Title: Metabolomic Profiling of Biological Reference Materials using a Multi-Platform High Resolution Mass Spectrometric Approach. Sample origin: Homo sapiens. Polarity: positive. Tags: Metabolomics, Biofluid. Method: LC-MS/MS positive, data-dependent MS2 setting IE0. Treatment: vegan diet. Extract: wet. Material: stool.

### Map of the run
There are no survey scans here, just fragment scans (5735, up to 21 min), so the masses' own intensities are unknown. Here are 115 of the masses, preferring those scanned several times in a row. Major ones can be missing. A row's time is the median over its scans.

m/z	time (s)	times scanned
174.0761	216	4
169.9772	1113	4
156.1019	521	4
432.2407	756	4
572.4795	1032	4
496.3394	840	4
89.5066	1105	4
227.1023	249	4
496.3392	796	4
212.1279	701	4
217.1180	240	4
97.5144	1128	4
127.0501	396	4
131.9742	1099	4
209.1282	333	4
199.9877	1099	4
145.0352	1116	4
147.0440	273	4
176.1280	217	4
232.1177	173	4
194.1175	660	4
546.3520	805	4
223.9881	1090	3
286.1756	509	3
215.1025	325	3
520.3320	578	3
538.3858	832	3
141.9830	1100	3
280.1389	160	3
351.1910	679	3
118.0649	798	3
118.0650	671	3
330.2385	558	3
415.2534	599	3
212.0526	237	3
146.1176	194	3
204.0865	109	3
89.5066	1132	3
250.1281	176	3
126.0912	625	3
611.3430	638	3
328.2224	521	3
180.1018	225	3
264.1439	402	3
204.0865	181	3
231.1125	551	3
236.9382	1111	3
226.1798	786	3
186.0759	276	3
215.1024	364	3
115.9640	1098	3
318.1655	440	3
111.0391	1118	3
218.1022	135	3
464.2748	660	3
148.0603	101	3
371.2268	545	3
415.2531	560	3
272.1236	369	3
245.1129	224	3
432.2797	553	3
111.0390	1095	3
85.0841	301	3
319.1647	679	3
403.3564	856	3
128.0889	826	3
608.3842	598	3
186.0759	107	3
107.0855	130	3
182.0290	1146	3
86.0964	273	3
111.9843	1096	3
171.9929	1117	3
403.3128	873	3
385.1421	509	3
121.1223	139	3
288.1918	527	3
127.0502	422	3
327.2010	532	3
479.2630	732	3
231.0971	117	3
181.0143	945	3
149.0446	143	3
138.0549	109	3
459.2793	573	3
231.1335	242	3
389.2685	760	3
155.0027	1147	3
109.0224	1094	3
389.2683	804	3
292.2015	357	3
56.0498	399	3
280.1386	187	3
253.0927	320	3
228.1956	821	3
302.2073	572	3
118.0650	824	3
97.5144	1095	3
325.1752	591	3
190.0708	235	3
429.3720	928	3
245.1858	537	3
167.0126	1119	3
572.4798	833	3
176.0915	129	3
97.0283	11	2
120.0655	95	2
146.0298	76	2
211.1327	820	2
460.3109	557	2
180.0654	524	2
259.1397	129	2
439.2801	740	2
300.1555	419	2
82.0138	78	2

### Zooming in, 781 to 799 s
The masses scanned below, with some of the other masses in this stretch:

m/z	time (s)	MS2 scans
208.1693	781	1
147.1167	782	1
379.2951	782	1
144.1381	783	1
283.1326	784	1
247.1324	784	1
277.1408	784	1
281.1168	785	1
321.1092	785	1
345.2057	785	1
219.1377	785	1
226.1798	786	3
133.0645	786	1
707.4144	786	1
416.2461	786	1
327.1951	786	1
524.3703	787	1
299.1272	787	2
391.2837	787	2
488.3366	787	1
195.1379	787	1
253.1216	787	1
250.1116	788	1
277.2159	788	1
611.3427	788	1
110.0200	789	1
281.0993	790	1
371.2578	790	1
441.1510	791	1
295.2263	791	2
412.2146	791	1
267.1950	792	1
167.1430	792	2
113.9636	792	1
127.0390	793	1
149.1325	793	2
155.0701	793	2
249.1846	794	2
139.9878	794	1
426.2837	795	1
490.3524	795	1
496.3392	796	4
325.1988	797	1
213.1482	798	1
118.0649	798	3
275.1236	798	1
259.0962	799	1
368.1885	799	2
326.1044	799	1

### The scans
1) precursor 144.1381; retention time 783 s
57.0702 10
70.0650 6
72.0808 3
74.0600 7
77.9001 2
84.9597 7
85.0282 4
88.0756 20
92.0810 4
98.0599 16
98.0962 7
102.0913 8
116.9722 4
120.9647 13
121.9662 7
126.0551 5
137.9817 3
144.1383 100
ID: C8H18NO+; most likely C8H17NO as [M+H]+. No structure assigned.

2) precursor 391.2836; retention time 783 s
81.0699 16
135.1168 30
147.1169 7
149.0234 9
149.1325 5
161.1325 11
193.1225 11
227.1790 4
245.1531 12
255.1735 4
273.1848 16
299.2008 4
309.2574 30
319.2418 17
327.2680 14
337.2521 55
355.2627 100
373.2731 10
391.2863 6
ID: The ion is C24H39O4+. (p = 1.00). Likely class: Steroids and steroid derivatives.
Fragment ions:
m/z 391.2863 C24H39O4+ (precursor)
m/z 373.2731 C24H37O3+ (H2O lost)
m/z 355.2627 C24H35O2+ (2 H2O lost)
m/z 337.2521 C24H33O+ (3 H2O lost)
m/z 327.2680 C23H35O+ (CH2O2 + H2O lost)
m/z 319.2418 C24H31+
m/z 309.2574 C23H33+
m/z 273.1848 C18H25O2+
m/z 245.1531 C16H21O2+
m/z 227.1790 C17H23+
m/z 193.1225 C12H17O2+
m/z 161.1325 C12H17+
m/z 149.1325 C11H17+
m/z 149.0234 C8H5O3+
m/z 147.1169 C11H15+
m/z 135.1168 C10H15+
m/z 81.0699 C6H9+

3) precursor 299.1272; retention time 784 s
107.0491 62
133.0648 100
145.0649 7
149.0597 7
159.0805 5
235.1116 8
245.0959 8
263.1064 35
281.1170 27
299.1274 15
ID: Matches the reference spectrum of Enterolactone. Formula C18H18O4, ion [M+H]+, structure O=C1OCC(Cc2cccc(O)c2)C1Cc1cccc(O)c1. Compound class: Furanoid lignans.
Fragment ions:
m/z 299.1274 C18H19O4+ (precursor)
m/z 281.1170 C18H17O3+ (H2O lost)
m/z 263.1064 C18H15O2+ (2 H2O lost)
m/z 245.0959 C18H13O+ (3 H2O lost)
m/z 235.1116 C17H15O+ (CH2O2 + H2O lost)
m/z 159.0805 C11H11O+
m/z 149.0597 C9H9O2+
m/z 145.0649 C10H9O+
m/z 133.0648 C9H9O+
m/z 107.0491 C7H7O+ (*Cc1cccc(O)c1)

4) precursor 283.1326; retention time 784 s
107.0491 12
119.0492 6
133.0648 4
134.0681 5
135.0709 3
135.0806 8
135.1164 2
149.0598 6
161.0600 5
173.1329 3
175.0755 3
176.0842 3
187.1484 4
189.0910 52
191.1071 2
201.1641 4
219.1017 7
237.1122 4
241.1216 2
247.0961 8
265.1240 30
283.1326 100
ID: C18H19O3+; most likely C18H18O3 as [M+H]+. No structure assigned. (p = 0.92).
Fragment ions:
m/z 283.1326 C18H19O3+ (precursor)
m/z 241.1216 C16H17O2+ (C2H2O lost)
m/z 219.1017 C13H15O3+ (C5H4 lost)
m/z 191.1071 C12H15O2+ (C6H4O lost)
m/z 189.0910 C12H13O2+ (C6H6O lost)
m/z 175.0755 C11H11O2+
m/z 161.0600 C10H9O2+
m/z 149.0598 C9H9O2+
m/z 135.1164 C10H15+
m/z 135.0806 C9H11O+
m/z 133.0648 C9H9O+
m/z 119.0492 C8H7O+
m/z 107.0491 C7H7O+

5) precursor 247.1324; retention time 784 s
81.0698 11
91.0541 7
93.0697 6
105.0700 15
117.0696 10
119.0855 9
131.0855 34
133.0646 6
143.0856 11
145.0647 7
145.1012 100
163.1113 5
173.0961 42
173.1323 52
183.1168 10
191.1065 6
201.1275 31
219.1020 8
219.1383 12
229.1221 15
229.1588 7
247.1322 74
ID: Level 3: related to the [M+H-2H2O]+ ion of a known compound, COC(=O)C1=CC(O)C23OC1CC2(C)CCC(C(C)C)O3, with -CH2 (-14.0157 Da). 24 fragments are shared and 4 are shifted. Ion formula C15H19O3+. The link is tentative.
Fragment ions:
m/z 247.1322 C15H19O3+ (precursor)
m/z 229.1221 C15H17O2+ (H2O lost)
m/z 219.1383 C14H19O2+ (CO lost)
m/z 201.1275 C14H17O+ (CH2O2 lost)
m/z 191.1065 C12H15O2+ (C3H4O lost)
m/z 183.1168 C14H15+ (CH2O2 + H2O lost)
m/z 173.1323 C13H17+ (C2H2O3 lost)
m/z 173.0961 C12H13O+ (C3H6O2 lost)
m/z 145.1012 C11H13+
m/z 145.0647 C10H9O+
m/z 143.0856 C11H11+
m/z 133.0646 C9H9O+
m/z 131.0855 C10H11+
m/z 119.0855 C9H11+
m/z 117.0696 C9H9+
m/z 105.0700 C8H9+
m/z 93.0697 C7H9+
m/z 91.0541 C7H7+
m/z 81.0698 C6H9+

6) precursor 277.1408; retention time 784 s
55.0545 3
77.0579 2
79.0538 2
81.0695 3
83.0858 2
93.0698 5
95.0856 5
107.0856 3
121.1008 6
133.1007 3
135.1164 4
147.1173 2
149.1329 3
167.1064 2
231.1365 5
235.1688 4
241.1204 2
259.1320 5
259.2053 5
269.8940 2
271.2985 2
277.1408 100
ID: The ion is C14H22NaO4+. Another ion of the same compound would help confirm this. (p = 0.98).
Fragment ions:
m/z 277.1408 C14H22NaO4+ (precursor)
m/z 231.1365 C13H20NaO2+ (CH2O2 lost)
m/z 167.1064 C10H15O2+
m/z 149.1329 C11H17+
m/z 147.1173 C11H15+
m/z 135.1164 C10H15+
m/z 133.1007 C10H13+
m/z 121.1008 C9H13+
m/z 107.0856 C8H11+
m/z 95.0856 C7H11+
m/z 93.0698 C7H9+
m/z 83.0858 C6H11+
m/z 81.0695 C6H9+
m/z 79.0538 C6H7+
m/z 55.0545 C4H7+

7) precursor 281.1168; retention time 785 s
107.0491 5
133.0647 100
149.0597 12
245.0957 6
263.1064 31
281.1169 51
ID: Elutes with scan 3, and the two masses fit one molecule, C18H18O4, as [M+H]+ there and [M+H-H2O]+ here. The ion is then C18H17O3+.
Fragment ions:
m/z 281.1169 C18H17O3+ (precursor)
m/z 263.1064 C18H15O2+ (H2O lost)
m/z 245.0957 C18H13O+ (2 H2O lost)
m/z 149.0597 C9H9O2+
m/z 133.0647 C9H9O+
m/z 107.0491 C7H7O+

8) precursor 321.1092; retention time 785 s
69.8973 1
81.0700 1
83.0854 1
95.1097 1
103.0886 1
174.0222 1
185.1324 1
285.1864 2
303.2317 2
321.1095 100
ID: Appears at about the same time as scan 3, and together they fit one molecule, C18H18O4, as [M+H]+ there and [M+Na]+ here. The ion is then C18H18NaO4+.

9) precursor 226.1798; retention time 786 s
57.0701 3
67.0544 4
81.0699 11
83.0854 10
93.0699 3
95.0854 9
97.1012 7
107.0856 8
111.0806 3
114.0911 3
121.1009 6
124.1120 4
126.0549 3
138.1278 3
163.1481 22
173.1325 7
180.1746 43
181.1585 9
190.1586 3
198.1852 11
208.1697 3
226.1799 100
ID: The ion is C13H24NO2+. (p = 1.00).
Fragment ions:
m/z 226.1799 C13H24NO2+ (precursor)
m/z 208.1697 C13H22NO+ (H2O lost)
m/z 198.1852 C12H24NO+ (CO lost)
m/z 190.1586 C13H20N+ (2 H2O lost)
m/z 181.1585 C12H21O+ (CH3NO lost)
m/z 180.1746 C12H22N+ (CH2O2 lost)
m/z 173.1325 C13H17+ (2 H2O + NH3 lost)
m/z 163.1481 C12H19+ (CH5NO2 lost)
m/z 138.1278 C9H16N+ (C4H8O2 lost)
m/z 126.0549 C6H8NO2+
m/z 124.1120 C8H14N+
m/z 121.1009 C9H13+
m/z 114.0911 C6H12NO+
m/z 111.0806 C7H11O+
m/z 107.0856 C8H11+
m/z 97.1012 C7H13+
m/z 95.0854 C7H11+
m/z 93.0699 C7H9+
m/z 83.0854 C6H11+
m/z 81.0699 C6H9+
m/z 67.0544 C5H7+
m/z 57.0701 C4H9+

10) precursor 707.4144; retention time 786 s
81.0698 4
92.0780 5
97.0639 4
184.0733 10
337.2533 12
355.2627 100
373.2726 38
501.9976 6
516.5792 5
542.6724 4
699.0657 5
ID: Ranked ion formulas (unconfirmed): C42H59O9+, score 0.44. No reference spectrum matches.

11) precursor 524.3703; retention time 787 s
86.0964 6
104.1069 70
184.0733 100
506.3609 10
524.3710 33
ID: LPC 18:0, C26H54NO7P, [M+H]+; lysophosphatidylcholine by its class-specific fragments.
Fragment ions:
m/z 524.3710 C26H55NO7P+ (precursor)
m/z 506.3609 C26H53NO6P+ (H2O lost)
m/z 184.0733 C5H15NO4P+
m/z 104.1069 C5H14NO+
m/z 86.0964 C5H12N+

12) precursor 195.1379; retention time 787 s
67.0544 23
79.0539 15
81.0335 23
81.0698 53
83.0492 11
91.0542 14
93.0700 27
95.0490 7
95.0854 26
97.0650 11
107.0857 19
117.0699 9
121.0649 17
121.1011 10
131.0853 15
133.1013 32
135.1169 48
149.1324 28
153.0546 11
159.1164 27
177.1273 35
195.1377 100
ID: The ion is C12H19O2+. (p = 1.00).
Fragment ions:
m/z 195.1377 C12H19O2+ (precursor)
m/z 177.1273 C12H17O+ (H2O lost)
m/z 159.1164 C12H15+ (2 H2O lost)
m/z 149.1324 C11H17+ (CH2O2 lost)
m/z 135.1169 C10H15+ (C2H4O2 lost)
m/z 133.1013 C10H13+ (C2H6O2 lost)
m/z 131.0853 C10H11+
m/z 121.1011 C9H13+ (C3H6O2 lost)
m/z 121.0649 C8H9O+ (C4H10O lost)
m/z 117.0699 C9H9+
m/z 107.0857 C8H11+ (C4H8O2 lost)
m/z 97.0650 C6H9O+ (C6H10O lost)
m/z 95.0854 C7H11+
m/z 95.0490 C6H7O+
m/z 93.0700 C7H9+
m/z 91.0542 C7H7+
m/z 83.0492 C5H7O+
m/z 81.0698 C6H9+
m/z 81.0335 C5H5O+
m/z 79.0539 C6H7+
m/z 67.0544 C5H7+

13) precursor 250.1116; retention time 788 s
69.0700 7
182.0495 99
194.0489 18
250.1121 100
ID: [M+H]+ of C11H15N5S, probably N-(3-methylbut-2-enyl)-2-methylsulfanyl-7H-purin-6-amine, CSc1nc(NCC=C(C)C)c2[nH]cnc2n1. (p = 0.74). Likely class: Imidazopyrimidines.
Candidates for C11H15N5S [M+H]+, with the chance of each:
N-(3-methylbut-2-enyl)-2-methylsulfanyl-7H-purin-6-amine, CSc1nc(NCC=C(C)C)c2[nH]cnc2n1: 74%
something else: 26%
Fragment ions:
m/z 250.1121 C11H16N5S+ (precursor)
m/z 194.0489 C7H8N5S+ (*CNc1nc(SC)nc2nc[nH]c12)
m/z 182.0495 C6H8N5S+ (*Nc1nc(SC)nc2nc[nH]c12)
m/z 69.0700 C5H9+ (*CC=C(C)C)

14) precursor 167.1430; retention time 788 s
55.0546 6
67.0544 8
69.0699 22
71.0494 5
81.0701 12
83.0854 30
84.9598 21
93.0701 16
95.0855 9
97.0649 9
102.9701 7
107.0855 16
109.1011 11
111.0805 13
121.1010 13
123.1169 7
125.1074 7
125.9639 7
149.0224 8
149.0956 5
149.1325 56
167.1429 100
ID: The ion is C11H19O+. (p = 1.00).
Fragment ions:
m/z 167.1429 C11H19O+ (precursor)
m/z 149.1325 C11H17+ (H2O lost)
m/z 123.1169 C9H15+ (C2H4O lost)
m/z 121.1010 C9H13+ (C2H6O lost)
m/z 111.0805 C7H11O+ (C4H8 lost)
m/z 109.1011 C8H13+ (C3H6O lost)
m/z 107.0855 C8H11+ (C3H8O lost)
m/z 97.0649 C6H9O+ (C5H10 lost)
m/z 95.0855 C7H11+ (C4H8O lost)
m/z 93.0701 C7H9+ (C4H10O lost)
m/z 83.0854 C6H11+ (C5H8O lost)
m/z 81.0701 C6H9+ (C5H10O lost)
m/z 71.0494 C4H7O+ (C7H12 lost)
m/z 69.0699 C5H9+ (C6H10O lost)
m/z 67.0544 C5H7+
m/z 55.0546 C4H7+

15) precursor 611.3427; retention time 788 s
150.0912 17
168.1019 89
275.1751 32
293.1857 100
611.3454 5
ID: By mass alone: 150.0912 C9H12NO+. Ranked ion formulas (unconfirmed): C33H47N4O7+, score 0.37. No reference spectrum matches.

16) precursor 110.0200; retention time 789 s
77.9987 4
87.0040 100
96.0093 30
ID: Reads as inorganic or metal-containing ion. (p = 0.92)

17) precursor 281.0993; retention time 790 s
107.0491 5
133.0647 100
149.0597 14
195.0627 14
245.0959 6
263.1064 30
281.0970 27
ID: Best ion formula, uncertain: C12H18NaO6+. Another ion of the same compound would help confirm this. (p = 0.59).
Fragment ions:
m/z 281.0970 C12H18NaO6+ (precursor)
m/z 195.0627 C8H12NaO4+ (C4H6O2 lost)
m/z 149.0597 C9H9O2+
m/z 133.0647 C9H9O+
m/z 107.0491 C7H7O+

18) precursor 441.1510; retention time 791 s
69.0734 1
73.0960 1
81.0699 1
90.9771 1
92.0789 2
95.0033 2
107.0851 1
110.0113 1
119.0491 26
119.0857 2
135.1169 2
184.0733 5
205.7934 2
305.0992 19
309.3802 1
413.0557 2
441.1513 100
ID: C22H26NaO8+; most likely C22H26O8 as [M+Na]+. No structure assigned. (p = 0.77). Likely class: Benzene and substituted derivatives.
Candidates for C22H26O8 [M+Na]+, with the chance of each:
Cc1ccc(C(=O)OCC(O)C(O)C(O)C(O)COC(=O)c2ccc(C)cc2)cc1 (in silico): 14%
something else: 86%
Fragment ions:
m/z 441.1513 C22H26NaO8+ (precursor)
m/z 305.0992 C14H18NaO6+
m/z 135.1169 C10H15+
m/z 119.0857 C9H11+
m/z 119.0491 C8H7O+
m/z 107.0851 C8H11+
m/z 81.0699 C6H9+

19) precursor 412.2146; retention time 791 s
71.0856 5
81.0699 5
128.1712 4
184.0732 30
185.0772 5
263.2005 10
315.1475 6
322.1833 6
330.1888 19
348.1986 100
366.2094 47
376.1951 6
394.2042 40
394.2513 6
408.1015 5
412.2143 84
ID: Best ion formula, uncertain: C21H34NO5S+. (p = 0.60).
Fragment ions:
m/z 412.2143 C21H34NO5S+ (precursor)
m/z 394.2042 C21H32NO4S+ (H2O lost)
m/z 376.1951 C21H30NO3S+ (2 H2O lost)
m/z 366.2094 C20H32NO3S+ (CH2O2 lost)
m/z 348.1986 C20H30NO2S+ (CH2O2 + H2O lost)
m/z 330.1888 C20H28NOS+
m/z 322.1833 C18H28NO2S+ (C3H6O3 lost)
m/z 263.2005 C17H27O2+
m/z 81.0699 C6H9+
m/z 71.0856 C5H11+

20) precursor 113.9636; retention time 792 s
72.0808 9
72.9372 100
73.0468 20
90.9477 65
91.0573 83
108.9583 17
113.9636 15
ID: Probably not a sample metabolite as such: iron adduct ion, FeC2H4NO+. (p = 0.97)

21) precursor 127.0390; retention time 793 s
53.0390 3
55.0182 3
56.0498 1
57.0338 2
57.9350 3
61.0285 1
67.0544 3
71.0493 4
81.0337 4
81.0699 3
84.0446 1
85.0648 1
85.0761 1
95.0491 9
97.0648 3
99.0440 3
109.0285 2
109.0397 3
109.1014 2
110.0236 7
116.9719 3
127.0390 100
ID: The ion is C6H7O3+.

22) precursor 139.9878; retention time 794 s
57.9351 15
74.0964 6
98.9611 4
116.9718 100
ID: Reads as inorganic or metal-containing ion. (p = 0.80)

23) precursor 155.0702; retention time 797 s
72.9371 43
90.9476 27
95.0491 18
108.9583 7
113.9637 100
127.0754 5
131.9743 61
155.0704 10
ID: The ion is C8H11O3+. Much of the strong signal is not assigned to this ion.

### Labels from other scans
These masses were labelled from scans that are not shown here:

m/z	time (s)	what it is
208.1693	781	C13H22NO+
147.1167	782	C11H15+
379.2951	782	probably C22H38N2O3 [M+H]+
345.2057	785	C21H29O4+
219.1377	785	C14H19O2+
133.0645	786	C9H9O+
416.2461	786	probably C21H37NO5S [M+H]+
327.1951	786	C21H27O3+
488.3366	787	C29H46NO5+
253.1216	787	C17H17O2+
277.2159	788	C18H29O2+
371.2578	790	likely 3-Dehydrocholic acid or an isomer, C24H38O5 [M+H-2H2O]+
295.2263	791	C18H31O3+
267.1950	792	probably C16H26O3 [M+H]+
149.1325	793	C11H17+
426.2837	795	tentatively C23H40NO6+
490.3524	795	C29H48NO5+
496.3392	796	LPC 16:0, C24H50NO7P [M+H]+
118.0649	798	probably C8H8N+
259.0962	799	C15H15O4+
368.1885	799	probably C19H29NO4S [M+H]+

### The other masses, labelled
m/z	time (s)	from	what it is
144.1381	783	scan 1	probably C8H17NO [M+H]+
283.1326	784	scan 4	probably C18H18O3 [M+H]+
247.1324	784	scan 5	C15H19O3+
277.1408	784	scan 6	probably C14H22NaO4+
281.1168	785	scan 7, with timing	probably [M+H-H2O]+ of the molecule that gives 299.1272 (putatively Enterolactone)
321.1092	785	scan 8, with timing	probably [M+Na]+ of the molecule that gives 299.1272 (putatively Enterolactone)
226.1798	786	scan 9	C13H24NO2+
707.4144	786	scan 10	no label
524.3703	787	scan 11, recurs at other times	LPC 18:0, C26H54NO7P [M+H]+ (perhaps background, or a peak's tail)
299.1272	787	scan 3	putatively Enterolactone, C18H18O4 [M+H]+
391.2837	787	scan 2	C24H39O4+
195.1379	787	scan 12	C12H19O2+
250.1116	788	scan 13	likely N-(3-methylbut-2-enyl)-2-methylsulfanyl-7H-purin-6-amine, C11H15N5S [M+H]+
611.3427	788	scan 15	no label
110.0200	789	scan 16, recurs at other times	probably an inorganic or metal-containing ion (perhaps background, or a peak's tail)
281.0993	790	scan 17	tentatively C12H18NaO6+
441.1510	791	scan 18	probably C22H26O8 [M+Na]+
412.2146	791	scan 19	tentatively C21H34NO5S+
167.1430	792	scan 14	C11H19O+
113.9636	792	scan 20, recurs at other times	probably an iron adduct ion (perhaps background, or a peak's tail)
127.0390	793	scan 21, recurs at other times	probably C6H7O3+ (perhaps background, or a peak's tail)
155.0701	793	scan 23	probably C8H11O3+ (the spectrum may be mixed)
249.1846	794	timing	probably [M+H-H2O]+ of the molecule that gives 267.1950 (C16H26O3)
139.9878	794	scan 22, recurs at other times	probably an inorganic or metal-containing ion (perhaps background, or a peak's tail)
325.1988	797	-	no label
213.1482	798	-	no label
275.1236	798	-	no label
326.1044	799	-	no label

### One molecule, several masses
- At 787 s, 3 masses probably come from one molecule, putatively Enterolactone (C18H18O4): 299.1272 [M+H]+, 321.1092 [M+Na]+ and 281.1168 [M+H-H2O]+.
- At 792 s, 2 masses probably come from one molecule, C16H26O3: 267.1950 [M+H]+ and 249.1846 [M+H-H2O]+.